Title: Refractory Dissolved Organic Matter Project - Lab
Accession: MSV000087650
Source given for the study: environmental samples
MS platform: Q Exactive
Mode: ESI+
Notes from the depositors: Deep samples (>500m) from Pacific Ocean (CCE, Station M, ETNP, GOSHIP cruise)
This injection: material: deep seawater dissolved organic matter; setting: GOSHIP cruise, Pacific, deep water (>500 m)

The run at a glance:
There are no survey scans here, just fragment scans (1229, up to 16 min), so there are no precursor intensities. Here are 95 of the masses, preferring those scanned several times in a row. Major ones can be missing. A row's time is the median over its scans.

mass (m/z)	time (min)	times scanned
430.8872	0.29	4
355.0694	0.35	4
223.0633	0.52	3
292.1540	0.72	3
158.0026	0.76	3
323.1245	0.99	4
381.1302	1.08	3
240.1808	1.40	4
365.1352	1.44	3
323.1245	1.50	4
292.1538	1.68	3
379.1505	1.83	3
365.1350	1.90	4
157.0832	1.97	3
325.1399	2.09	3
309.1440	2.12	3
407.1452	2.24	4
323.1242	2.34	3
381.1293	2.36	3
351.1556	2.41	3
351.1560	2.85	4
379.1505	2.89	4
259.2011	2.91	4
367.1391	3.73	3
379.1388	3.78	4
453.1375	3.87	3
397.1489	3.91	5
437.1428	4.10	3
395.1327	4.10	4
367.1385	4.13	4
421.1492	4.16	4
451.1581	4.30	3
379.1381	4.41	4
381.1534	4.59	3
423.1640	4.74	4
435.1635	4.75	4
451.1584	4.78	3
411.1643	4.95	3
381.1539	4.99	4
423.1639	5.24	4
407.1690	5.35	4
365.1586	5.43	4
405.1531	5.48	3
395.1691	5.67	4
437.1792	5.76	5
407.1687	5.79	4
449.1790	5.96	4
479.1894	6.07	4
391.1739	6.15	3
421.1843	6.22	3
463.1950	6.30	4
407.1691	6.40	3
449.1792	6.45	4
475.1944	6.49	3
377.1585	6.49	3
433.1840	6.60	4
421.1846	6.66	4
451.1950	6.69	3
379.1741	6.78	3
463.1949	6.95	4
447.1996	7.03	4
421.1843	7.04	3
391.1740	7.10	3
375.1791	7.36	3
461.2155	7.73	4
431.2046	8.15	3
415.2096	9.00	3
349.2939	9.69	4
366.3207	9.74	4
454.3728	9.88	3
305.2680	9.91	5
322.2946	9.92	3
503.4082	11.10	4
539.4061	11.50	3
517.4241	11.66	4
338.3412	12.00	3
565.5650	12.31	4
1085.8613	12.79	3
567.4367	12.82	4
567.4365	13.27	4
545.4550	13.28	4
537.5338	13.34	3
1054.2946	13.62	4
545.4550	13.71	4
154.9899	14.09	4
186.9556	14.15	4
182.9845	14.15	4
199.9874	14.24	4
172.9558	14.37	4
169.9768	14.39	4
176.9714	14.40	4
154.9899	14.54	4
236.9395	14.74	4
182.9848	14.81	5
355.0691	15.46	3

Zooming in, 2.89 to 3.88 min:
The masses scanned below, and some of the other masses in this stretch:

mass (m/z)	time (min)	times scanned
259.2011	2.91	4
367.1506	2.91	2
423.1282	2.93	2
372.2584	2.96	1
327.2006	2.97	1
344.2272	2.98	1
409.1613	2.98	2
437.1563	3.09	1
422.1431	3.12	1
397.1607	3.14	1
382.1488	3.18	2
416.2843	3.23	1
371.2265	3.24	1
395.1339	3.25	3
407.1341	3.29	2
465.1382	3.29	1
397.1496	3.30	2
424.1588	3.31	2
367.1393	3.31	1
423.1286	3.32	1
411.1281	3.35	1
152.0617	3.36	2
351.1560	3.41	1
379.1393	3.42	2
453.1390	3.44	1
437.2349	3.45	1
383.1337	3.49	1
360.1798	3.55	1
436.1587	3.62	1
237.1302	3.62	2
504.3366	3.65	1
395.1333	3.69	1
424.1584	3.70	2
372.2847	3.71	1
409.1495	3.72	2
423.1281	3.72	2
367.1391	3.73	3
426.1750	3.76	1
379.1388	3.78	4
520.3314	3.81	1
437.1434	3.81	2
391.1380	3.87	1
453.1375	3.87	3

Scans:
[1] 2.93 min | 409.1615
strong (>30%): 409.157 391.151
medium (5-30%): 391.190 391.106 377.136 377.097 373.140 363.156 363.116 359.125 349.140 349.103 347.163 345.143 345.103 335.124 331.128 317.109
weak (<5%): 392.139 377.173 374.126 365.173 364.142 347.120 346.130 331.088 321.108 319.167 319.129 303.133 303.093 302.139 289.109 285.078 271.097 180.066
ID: Mass differences fit H2O to 391.151, 2 H2O to 373.140, CH2O2 to 363.156, C2H4O2 to 349.140. No formula scored well. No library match.

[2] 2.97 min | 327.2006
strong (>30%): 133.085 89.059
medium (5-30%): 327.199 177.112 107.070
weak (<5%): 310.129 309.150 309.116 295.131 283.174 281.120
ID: The ion is C14H31O8+. Estimated probability 1.00.
Peak formulas, by exact mass:
- 327.199: C14H31O8+ (precursor)
- 177.112: C8H17O4+
- 133.085: C6H13O3+
- 107.070: C4H11O3+
- 89.059: C4H9O2+

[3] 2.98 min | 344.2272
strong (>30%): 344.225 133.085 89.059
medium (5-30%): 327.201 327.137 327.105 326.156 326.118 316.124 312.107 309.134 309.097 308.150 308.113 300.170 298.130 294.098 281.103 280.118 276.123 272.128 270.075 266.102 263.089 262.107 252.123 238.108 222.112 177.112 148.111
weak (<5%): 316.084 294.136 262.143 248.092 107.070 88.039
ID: The ion is C14H34NO8+. Estimated probability 1.00.
Peak formulas, by exact mass:
- 344.225: C14H34NO8+ (precursor)
- 177.112: C8H17O4+
- 133.085: C6H13O3+
- 107.070: C4H11O3+
- 89.059: C4H9O2+

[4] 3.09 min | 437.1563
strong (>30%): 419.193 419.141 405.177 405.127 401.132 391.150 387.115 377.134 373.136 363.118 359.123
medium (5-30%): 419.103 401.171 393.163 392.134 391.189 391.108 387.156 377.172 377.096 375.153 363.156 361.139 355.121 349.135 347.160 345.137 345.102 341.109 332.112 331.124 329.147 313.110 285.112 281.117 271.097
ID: Mass differences fit CH3NO to 392.134, CH2O2 to 391.150, C2H4O2 to 377.134. No formula scored well. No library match.

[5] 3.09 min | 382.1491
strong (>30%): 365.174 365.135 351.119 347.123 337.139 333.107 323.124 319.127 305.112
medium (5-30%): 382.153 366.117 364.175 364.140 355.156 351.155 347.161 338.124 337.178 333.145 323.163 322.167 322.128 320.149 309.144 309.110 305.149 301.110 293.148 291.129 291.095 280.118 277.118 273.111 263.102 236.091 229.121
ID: Reads as metal adduct ion. Estimated probability 0.73.

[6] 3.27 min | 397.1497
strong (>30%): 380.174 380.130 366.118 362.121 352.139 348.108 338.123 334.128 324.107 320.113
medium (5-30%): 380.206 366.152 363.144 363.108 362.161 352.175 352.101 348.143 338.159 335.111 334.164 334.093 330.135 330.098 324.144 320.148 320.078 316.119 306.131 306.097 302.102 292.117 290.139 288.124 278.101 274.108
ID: Reads as metal adduct ion. A better scan would help confirm this. Estimated probability 0.69.

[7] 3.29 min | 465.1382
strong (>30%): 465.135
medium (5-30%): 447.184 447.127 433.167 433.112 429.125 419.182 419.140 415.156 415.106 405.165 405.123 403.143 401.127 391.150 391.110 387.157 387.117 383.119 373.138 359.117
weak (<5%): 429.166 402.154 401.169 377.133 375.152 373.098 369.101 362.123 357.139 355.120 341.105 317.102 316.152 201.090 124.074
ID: Mass differences fit H2O to 447.127, CH4O to 433.112. No formula scored well. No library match.

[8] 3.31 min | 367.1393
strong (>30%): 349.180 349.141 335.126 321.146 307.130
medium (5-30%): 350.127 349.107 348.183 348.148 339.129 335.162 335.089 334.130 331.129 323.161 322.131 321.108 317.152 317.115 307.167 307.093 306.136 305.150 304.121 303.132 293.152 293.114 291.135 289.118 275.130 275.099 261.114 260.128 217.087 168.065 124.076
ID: Reads as metal adduct ion. Estimated probability 0.51.

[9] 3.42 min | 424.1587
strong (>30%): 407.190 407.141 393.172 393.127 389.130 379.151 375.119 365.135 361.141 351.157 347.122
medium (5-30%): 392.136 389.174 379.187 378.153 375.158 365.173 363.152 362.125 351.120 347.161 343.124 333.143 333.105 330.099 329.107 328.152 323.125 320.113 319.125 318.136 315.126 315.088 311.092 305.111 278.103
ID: Mass differences fit CH2O2 to 378.153. No formula scored well. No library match.

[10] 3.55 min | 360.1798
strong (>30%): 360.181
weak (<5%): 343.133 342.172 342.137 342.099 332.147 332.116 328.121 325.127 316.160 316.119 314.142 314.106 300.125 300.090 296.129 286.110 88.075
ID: Mass differences fit C2H4 to 332.147. By mass alone: 88.075 C4H10NO+. No formula scored well. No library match.

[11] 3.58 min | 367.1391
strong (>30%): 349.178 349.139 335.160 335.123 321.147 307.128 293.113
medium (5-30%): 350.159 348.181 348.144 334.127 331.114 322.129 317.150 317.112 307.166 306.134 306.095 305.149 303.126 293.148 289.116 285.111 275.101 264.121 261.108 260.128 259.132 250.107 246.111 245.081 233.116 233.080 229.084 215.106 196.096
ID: Reads as metal adduct ion. Estimated probability 0.51.

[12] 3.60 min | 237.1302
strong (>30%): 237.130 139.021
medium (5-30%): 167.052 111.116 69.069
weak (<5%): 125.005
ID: The ion is C14H21OS+. Estimated probability 1.00.
Peak formulas, by exact mass:
- 237.130: C14H21OS+ (precursor)
- 167.052: C9H11OS+ (C5H10 lost)
- 139.021: C7H7OS+ (C7H14 lost)
- 125.005: C6H5OS+
- 111.116: C8H15+
- 69.069: C5H9+

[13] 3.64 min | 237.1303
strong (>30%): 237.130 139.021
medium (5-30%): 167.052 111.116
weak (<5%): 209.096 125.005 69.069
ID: The ion is C14H21OS+. Estimated probability 1.00.
Peak formulas, by exact mass:
- 237.130: C14H21OS+ (precursor)
- 167.052: C9H11OS+ (C5H10 lost)
- 139.021: C7H7OS+ (C7H14 lost)
- 125.005: C6H5OS+
- 111.116: C8H15+
- 69.069: C5H9+

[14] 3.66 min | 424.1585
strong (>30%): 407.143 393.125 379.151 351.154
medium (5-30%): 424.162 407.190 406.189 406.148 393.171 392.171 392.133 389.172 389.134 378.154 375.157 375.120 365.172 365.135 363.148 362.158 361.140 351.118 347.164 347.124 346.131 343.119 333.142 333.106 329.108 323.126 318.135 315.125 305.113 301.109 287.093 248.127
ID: Mass differences fit C6H8O6 to 248.127. No formula scored well. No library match.

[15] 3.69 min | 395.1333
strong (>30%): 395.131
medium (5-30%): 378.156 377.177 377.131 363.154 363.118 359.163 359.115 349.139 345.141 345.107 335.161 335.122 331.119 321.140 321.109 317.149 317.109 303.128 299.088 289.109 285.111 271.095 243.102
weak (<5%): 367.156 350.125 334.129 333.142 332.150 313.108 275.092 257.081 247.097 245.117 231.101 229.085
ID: The ion is C19H23O9+. A better scan would help confirm this.

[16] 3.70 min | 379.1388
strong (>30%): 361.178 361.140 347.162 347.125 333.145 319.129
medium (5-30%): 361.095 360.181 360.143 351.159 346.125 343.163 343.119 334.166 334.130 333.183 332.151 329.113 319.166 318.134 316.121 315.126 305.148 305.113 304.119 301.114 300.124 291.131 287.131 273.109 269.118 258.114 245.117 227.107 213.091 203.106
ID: Best ion formula, uncertain: C19H23O8+. A better scan would help confirm this.

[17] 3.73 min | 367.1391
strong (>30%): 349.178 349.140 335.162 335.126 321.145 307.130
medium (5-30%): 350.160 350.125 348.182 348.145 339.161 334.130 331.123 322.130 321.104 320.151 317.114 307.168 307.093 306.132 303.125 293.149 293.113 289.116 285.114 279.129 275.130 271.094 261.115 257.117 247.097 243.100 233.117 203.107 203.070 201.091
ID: Best ion formula, uncertain: C18H23O8+. A better scan would help confirm this.

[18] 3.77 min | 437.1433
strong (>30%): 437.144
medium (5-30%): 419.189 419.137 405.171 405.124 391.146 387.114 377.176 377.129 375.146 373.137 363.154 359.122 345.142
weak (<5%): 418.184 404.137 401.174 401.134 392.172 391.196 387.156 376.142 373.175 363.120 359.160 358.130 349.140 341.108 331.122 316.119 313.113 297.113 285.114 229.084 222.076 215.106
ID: Best ion formula, uncertain: C21H25O10+. A better scan would help confirm this.

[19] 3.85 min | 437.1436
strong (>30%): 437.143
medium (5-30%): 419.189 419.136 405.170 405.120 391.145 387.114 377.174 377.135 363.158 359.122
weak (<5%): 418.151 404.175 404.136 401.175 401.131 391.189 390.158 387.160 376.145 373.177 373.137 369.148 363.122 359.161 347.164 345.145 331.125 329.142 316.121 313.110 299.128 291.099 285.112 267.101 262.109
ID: Best ion formula, uncertain: C21H25O10+. A better scan would help confirm this.

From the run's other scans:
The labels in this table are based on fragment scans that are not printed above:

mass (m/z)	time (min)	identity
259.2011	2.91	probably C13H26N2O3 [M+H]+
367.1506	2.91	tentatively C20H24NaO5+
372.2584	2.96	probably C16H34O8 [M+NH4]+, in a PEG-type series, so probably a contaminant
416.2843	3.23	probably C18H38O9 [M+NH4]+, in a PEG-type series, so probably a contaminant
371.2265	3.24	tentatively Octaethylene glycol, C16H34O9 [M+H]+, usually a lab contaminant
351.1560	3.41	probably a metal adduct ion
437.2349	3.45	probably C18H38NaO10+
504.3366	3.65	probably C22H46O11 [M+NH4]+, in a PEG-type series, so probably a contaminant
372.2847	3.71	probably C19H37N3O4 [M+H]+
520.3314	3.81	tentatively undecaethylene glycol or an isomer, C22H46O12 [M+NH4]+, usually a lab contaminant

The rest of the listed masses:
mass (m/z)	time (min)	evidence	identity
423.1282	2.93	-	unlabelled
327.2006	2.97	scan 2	C14H31O8+
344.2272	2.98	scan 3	C14H34NO8+
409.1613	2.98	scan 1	unlabelled
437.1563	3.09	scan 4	unlabelled
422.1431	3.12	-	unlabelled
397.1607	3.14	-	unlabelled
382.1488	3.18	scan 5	probably a metal adduct ion
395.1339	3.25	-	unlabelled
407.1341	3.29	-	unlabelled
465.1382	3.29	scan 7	unlabelled
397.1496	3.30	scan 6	probably a metal adduct ion
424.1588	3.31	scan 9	unlabelled
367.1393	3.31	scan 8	probably a metal adduct ion
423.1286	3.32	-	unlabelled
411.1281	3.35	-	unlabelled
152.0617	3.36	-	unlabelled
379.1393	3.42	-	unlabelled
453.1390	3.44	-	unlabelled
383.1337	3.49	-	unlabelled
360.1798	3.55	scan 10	unlabelled
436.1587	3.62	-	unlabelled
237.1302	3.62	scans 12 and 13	C14H21OS+
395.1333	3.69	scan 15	probably C19H23O9+
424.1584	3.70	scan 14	unlabelled
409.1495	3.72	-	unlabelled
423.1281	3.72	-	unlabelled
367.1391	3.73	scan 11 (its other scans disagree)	probably a metal adduct ion
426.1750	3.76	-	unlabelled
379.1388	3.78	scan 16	tentatively C19H23O8+
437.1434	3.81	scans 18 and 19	tentatively C21H25O10+
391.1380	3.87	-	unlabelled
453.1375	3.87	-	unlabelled